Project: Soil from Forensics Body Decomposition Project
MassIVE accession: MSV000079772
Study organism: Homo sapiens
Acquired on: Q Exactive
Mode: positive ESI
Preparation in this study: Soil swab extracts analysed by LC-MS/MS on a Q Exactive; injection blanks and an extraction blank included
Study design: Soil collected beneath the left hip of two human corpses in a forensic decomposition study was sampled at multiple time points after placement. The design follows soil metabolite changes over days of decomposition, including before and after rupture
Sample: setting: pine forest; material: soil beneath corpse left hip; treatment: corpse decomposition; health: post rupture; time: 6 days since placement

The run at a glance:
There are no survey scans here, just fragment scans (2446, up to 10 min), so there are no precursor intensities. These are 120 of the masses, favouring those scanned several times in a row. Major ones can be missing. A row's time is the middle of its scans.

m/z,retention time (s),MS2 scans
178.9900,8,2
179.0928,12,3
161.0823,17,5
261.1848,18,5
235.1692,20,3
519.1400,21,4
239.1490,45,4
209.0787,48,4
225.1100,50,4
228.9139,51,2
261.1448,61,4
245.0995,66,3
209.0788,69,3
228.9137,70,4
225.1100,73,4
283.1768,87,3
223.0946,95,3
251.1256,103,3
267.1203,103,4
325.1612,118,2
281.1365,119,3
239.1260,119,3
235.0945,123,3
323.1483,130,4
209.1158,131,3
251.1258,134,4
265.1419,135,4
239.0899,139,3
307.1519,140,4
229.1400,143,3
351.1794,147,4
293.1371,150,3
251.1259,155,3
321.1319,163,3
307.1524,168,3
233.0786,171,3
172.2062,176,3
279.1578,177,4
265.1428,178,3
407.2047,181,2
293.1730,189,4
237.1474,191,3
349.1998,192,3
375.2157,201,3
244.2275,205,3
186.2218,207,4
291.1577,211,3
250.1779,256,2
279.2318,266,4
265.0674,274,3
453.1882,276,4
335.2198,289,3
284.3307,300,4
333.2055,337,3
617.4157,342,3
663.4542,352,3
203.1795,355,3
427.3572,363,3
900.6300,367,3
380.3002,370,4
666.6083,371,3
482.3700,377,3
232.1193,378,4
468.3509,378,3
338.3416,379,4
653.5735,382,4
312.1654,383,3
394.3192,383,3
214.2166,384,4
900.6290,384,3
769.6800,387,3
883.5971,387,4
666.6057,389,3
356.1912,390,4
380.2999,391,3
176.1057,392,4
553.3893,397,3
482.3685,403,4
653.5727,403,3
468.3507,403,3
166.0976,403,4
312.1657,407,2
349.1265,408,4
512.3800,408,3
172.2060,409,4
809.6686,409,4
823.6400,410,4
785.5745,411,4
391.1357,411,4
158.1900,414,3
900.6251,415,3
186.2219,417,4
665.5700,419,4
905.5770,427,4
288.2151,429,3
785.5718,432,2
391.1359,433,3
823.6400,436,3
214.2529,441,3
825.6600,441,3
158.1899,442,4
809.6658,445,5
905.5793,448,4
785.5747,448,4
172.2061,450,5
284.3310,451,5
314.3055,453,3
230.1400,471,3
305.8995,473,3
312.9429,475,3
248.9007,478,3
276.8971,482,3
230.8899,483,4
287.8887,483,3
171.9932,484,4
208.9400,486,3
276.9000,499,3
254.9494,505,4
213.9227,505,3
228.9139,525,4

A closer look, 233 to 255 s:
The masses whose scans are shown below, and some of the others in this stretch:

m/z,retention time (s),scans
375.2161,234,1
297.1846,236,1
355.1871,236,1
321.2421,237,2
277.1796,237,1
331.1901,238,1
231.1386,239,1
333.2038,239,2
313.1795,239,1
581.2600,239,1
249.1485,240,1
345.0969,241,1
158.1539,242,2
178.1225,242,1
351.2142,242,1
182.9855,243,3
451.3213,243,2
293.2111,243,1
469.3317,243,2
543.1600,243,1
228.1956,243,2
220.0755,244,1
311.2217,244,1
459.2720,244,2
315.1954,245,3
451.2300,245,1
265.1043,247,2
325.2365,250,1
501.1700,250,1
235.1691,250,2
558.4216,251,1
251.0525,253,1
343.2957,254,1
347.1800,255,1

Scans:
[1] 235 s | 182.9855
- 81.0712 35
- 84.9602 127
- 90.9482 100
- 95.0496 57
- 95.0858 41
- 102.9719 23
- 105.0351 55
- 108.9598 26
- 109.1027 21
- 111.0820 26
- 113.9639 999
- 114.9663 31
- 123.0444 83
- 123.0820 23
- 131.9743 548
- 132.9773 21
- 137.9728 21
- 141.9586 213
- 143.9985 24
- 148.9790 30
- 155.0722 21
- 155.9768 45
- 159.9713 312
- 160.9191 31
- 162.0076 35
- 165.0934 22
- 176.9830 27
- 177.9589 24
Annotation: Reads as inorganic or metal-containing ion. Estimated probability 0.80.

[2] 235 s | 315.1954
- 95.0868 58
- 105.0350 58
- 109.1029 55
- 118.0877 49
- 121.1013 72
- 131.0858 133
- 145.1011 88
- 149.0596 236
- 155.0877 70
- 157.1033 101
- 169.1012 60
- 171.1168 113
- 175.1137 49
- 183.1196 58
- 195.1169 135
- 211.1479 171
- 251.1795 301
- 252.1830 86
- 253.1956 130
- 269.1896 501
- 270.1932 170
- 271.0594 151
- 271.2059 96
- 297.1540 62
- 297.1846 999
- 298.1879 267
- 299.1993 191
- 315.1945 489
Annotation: Ion formula C20H27O3+; adduct and structure open. Estimated probability 1.00.
Peaks: 315.1945 precursor; 297.1846 C20H25O2+ (H2O lost); 271.2059 C19H27O+ (CO2 lost); 269.1896 C19H25O+ (CH2O2 lost); 253.1956 C19H25+ (CH2O3 lost); 251.1795 C19H23+ (CH2O2 + H2O lost); 211.1479 C16H19+; 195.1169 C15H15+; 171.1168 C13H15+; 169.1012 C13H13+; 149.0596 C9H9O2+; 145.1011 C11H13+; 131.0858 C10H11+; 121.1013 C9H13+; 95.0868 C7H11+

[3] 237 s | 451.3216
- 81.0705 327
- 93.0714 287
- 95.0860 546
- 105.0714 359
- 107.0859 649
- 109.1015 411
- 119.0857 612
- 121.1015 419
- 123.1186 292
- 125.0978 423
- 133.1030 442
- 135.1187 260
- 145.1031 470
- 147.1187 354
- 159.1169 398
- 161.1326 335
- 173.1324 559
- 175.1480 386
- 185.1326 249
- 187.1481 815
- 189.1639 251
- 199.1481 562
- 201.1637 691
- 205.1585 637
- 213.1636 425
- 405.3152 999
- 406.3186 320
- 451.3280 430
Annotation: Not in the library, but it fragments like Betulonic acid (C=C(C)C1CCC2(C(=O)O)CCC3(C)C(CCC4C5(C)CCC(=O)C(C)(C)C5CCC43C)C12) offset by -4.0313 = -H4. Formula C30H42O3, [M+H]+. Suggests four fewer hydrogens (two more double bonds or rings). Treat the relationship as a lead only.
Peaks: 405.3152 C29H41O+ (CH2O2 lost); 213.1636 C16H21+; 201.1637 C15H21+; 199.1481 C15H19+; 189.1639 C14H21+; 187.1481 C14H19+; 185.1326 C14H17+; 175.1480 C13H19+; 173.1324 C13H17+; 161.1326 C12H17+; 159.1169 C12H15+; 121.1015 C9H13+; 119.0857 C9H11+; 109.1015 C8H13+; 107.0859 C8H11+; 95.0860 C7H11+; 81.0705 C6H9+

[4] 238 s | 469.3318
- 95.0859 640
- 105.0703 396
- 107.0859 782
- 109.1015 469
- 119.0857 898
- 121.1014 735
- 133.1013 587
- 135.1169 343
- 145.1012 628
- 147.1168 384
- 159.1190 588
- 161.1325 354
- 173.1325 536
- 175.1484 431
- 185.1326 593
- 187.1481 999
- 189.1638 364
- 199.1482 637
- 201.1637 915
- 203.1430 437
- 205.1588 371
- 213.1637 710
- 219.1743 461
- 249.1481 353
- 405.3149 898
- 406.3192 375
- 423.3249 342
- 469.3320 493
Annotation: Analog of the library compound (C=C(C)C1CCC2(C(=O)O)CCC3(C)C(CCC4C5(C)CCC(=O)C(C)(C)C5C(O)CC43C)C12); mass difference -2.0157, -H2. Likely C30H44O4, observed as [M+H]+. Reads as two fewer hydrogens (one more ring or double bond). The link is tentative.
Peaks: 469.3320 precursor; 405.3149 C29H41O+ (CH2O2 + H2O lost); 219.1743 C15H23O+; 213.1637 C16H21+; 205.1588 C14H21O+; 203.1430 C14H19O+; 201.1637 C15H21+; 199.1482 C15H19+; 189.1638 C14H21+; 187.1481 C14H19+; 185.1326 C14H17+; 175.1484 C13H19+; 173.1325 C13H17+; 161.1325 C12H17+; 147.1168 C11H15+; 145.1012 C11H13+; 135.1169 C10H15+; 133.1013 C10H13+; 121.1014 C9H13+; 119.0857 C9H11+; 109.1015 C8H13+; 107.0859 C8H11+; 105.0703 C8H9+; 95.0859 C7H11+

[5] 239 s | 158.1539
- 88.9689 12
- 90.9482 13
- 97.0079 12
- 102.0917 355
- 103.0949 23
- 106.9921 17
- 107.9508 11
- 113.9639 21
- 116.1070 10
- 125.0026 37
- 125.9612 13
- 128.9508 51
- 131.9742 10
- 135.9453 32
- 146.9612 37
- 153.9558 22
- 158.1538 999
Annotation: Likely formula C9H19NO ([M+H]+, ion C9H20NO+). Estimated probability 0.97.
Peaks: 158.1538 precursor; 102.0917 C5H12NO+ (C4H8 lost)

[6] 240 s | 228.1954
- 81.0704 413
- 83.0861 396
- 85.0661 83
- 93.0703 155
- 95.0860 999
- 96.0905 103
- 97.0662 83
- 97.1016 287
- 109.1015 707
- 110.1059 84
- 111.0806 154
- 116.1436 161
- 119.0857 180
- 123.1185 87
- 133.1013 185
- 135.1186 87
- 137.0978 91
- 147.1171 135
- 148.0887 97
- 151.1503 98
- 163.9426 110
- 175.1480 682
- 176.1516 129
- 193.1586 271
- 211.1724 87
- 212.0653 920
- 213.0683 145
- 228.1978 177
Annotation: [M+H]+ of C13H25NO2; a weak lead is 13-aminotridec-8-enoic acid, NCCCCC=CCCCCCCC(=O)O or something close to it. Estimated probability 0.65. Likely class: Fatty Acyls.
Peaks: 228.1978 precursor; 193.1586 C13H21O+ (H2O + NH3 lost); 175.1480 C13H19+ (2 H2O + NH3 lost); 147.1171 C11H15+; 133.1013 C10H13+; 119.0857 C9H11+; 116.1436 C7H18N+; 111.0806 C7H11O+; 109.1015 C8H13+; 97.1016 C7H13+; 95.0860 C7H11+; 93.0703 C7H9+; 83.0861 C6H11+; 81.0704 C6H9+

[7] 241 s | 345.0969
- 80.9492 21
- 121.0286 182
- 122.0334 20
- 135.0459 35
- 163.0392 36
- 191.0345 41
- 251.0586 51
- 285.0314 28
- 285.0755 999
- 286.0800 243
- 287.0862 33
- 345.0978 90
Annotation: Likely formula C18H16O7 ([M+H]+, ion C18H17O7+). Estimated probability 0.87.
Peaks: 345.0978 precursor; 285.0755 C16H13O5+ (C2H4O2 lost); 191.0345 C10H7O4+; 121.0286 C7H5O2+

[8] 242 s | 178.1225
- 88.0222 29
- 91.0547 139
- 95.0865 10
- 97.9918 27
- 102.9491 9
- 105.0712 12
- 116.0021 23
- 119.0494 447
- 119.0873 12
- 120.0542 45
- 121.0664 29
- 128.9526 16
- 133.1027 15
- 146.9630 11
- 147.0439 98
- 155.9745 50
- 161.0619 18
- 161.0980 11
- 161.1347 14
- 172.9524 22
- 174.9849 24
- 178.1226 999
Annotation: Ion formula C11H16NO+; adduct and structure open. Estimated probability 1.00.
Peaks: 178.1226 precursor; 119.0494 C8H7O+ (C3H9N lost); 91.0547 C7H7+ (C4H9NO lost)

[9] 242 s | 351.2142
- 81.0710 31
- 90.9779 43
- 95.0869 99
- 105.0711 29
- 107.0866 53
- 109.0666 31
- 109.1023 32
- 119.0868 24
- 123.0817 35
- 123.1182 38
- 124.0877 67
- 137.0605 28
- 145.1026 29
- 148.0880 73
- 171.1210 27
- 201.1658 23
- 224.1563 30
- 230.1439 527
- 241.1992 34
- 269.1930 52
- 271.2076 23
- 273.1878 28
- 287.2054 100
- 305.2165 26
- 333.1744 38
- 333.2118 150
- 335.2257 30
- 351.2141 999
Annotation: Fragments with one fitting formula: 123.0817 C8H11O+, 109.1023 C8H13+, 107.0866 C8H11+, 105.0711 C8H9+, 81.0710 C6H9+. No formula scored well. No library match.

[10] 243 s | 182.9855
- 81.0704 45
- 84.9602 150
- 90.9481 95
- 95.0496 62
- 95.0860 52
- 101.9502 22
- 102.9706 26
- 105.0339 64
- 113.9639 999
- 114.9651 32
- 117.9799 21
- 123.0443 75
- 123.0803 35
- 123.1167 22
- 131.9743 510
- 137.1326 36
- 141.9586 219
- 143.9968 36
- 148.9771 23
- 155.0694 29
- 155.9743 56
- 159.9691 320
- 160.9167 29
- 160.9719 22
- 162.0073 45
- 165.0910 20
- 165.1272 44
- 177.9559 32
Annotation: Reads as inorganic or metal-containing ion. Estimated probability 0.80.

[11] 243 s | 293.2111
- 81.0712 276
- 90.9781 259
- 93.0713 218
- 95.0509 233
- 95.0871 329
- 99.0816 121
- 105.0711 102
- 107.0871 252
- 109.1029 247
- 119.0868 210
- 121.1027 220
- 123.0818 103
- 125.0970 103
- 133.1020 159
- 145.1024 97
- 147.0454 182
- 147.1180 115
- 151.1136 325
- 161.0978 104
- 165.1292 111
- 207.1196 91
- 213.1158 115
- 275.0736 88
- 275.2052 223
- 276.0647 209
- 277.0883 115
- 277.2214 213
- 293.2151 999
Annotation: Fragments with one fitting formula: 147.1180 C11H15+, 145.1024 C11H13+, 133.1020 C10H13+, 125.0970 C8H13O+, 119.0868 C9H11+, 105.0711 C8H9+, 99.0816 C6H11O+. No formula scored well. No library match.

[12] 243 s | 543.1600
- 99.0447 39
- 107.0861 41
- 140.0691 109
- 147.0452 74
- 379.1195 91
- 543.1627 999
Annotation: Tentative composition C29H28NaO9+. Another ion of the same compound would help confirm this. Estimated probability 0.60.
Peaks: 543.1627 precursor; 379.1195 C22H19O6+; 147.0452 C9H7O2+; 107.0861 C8H11+; 99.0447 C5H7O2+

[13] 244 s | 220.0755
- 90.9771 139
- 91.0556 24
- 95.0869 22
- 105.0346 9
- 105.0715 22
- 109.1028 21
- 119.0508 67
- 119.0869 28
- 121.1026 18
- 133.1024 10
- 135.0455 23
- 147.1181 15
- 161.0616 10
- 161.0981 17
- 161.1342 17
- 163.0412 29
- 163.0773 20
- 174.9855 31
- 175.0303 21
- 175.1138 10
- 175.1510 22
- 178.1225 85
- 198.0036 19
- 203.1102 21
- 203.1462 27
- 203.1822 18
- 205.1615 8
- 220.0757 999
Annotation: No formula scored well. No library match.

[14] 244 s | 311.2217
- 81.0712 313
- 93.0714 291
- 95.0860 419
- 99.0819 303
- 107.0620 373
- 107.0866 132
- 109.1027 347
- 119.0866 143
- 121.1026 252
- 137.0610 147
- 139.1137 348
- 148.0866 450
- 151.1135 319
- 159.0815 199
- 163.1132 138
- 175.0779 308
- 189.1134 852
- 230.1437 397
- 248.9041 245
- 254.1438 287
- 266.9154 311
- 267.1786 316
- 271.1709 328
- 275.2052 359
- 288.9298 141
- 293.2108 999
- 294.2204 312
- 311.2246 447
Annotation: Ion formula C18H31O4+; adduct and structure open. A better scan would help confirm this.

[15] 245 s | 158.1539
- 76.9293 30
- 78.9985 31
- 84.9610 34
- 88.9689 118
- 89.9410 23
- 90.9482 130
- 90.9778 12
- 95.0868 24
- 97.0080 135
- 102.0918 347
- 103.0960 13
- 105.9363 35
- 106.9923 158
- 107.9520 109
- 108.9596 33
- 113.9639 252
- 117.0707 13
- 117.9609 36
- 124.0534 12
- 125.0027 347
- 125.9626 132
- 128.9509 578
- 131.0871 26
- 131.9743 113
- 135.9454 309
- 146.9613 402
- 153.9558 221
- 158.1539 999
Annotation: Tentative composition C9H20NO+. Some main peaks are unassigned, so the spectrum may be mixed.

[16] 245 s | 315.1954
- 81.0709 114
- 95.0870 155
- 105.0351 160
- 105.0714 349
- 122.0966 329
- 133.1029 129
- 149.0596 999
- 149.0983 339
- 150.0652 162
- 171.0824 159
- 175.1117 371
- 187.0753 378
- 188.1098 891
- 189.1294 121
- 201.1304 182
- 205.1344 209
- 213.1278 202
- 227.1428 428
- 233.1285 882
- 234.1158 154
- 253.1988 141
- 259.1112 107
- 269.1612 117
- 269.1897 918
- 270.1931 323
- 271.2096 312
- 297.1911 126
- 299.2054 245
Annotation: Mass differences fit CH2O2 to 269.1897. Fragments with one fitting formula: 122.0966 C8H12N+, 81.0709 C6H9+. No formula scored well. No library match.

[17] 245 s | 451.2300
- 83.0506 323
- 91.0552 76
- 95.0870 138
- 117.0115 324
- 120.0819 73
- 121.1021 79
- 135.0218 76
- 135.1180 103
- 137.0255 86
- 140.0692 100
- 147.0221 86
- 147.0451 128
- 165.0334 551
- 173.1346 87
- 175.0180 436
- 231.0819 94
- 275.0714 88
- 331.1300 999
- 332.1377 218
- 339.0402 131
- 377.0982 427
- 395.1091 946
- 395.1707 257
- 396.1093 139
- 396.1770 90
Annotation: Fragments with one fitting formula: 135.1180 C10H15+, 121.1021 C9H13+, 120.0819 C8H10N+, 91.0552 C7H7+. No formula scored well. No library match.

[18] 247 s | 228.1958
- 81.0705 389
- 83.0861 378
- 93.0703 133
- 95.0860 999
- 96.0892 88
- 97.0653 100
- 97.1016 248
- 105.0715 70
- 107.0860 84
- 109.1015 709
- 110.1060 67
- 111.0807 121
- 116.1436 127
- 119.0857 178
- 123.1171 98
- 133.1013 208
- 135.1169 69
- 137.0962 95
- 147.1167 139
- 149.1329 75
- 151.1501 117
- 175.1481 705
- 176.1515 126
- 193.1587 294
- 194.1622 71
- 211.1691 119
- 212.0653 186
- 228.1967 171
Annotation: Ion formula C13H26NO2+; adduct and structure open. Estimated probability 1.00.
Peaks: 228.1967 precursor; 211.1691 C13H23O2+ (NH3 lost); 193.1587 C13H21O+ (H2O + NH3 lost); 175.1481 C13H19+ (2 H2O + NH3 lost); 149.1329 C11H17+; 147.1167 C11H15+; 135.1169 C10H15+; 133.1013 C10H13+; 123.1171 C9H15+; 119.0857 C9H11+; 116.1436 C7H18N+; 111.0807 C7H11O+; 109.1015 C8H13+; 107.0860 C8H11+; 97.1016 C7H13+; 97.0653 C6H9O+; 95.0860 C7H11+; 93.0703 C7H9+; 83.0861 C6H11+; 81.0705 C6H9+

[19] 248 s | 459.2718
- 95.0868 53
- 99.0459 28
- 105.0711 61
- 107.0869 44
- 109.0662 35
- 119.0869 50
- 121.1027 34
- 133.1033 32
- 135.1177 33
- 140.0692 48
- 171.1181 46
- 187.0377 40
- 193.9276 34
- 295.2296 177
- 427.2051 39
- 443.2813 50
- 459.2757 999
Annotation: Tentative composition C25H40NaO6+. A better scan would help confirm this.

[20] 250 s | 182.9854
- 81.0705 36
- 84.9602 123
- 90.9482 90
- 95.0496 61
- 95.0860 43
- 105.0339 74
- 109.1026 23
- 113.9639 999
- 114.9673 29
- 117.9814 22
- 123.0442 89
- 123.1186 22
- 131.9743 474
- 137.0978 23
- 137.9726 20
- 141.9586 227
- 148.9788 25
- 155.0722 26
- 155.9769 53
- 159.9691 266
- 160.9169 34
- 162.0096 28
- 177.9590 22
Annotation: Reads as inorganic or metal-containing ion. Estimated probability 0.80.

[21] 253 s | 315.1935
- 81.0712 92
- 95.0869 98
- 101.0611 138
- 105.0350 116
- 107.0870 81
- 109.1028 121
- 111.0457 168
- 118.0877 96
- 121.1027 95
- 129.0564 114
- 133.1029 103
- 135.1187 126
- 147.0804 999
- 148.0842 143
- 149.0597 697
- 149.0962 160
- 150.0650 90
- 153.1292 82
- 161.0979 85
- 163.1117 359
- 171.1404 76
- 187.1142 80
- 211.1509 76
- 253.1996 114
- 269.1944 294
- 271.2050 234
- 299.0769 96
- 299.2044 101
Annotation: Mass differences fit CO2 to 271.2050. No formula scored well. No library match.

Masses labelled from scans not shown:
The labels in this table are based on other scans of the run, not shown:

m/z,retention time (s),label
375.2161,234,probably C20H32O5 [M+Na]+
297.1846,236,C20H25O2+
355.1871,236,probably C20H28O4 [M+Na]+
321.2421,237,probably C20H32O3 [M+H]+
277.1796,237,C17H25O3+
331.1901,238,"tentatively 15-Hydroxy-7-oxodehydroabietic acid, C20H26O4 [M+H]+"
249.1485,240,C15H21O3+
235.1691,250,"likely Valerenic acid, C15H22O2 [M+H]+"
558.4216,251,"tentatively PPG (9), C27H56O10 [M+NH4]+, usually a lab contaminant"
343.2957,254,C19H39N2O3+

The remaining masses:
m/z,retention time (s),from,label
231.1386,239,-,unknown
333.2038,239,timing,probably [M+H]+ of the molecule that gives 355.1871 (C20H28O4)
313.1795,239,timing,probably [M+H-H2O]+ of the molecule that gives 331.1901 (tentatively 15-Hydroxy-7-oxodehydroabietic acid)
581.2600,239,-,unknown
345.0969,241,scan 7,probably C18H16O7 [M+H]+
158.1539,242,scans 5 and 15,probably C9H19NO [M+H]+
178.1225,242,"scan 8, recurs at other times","C11H16NO+ (perhaps background, or a peak's tail)"
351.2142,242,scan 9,unknown
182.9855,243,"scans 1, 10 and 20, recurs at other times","probably an inorganic or metal-containing ion (perhaps background, or a peak's tail)"
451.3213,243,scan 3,probably C30H42O3 [M+H]+
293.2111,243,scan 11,unknown
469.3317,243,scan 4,probably C30H44O4 [M+H]+
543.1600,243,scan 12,tentatively C29H28NaO9+
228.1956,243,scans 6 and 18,"tentatively 13-aminotridec-8-enoic acid or an isomer, C13H25NO2 [M+H]+"
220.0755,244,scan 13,unknown
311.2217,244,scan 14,probably C18H31O4+
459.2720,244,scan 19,tentatively C25H40NaO6+
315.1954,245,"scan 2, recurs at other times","C20H27O3+ (perhaps background, or a peak's tail)"
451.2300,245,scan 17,unknown
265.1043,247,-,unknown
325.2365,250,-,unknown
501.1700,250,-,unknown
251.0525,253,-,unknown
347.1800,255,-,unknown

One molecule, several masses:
- At 236 s, 2 masses probably come from one molecule, C20H28O4: 355.1871 [M+Na]+ and 333.2038 [M+H]+.
- At 238 s, 2 masses probably come from one molecule, tentatively 15-Hydroxy-7-oxodehydroabietic acid (C20H26O4): 331.1901 [M+H]+ and 313.1795 [M+H-H2O]+.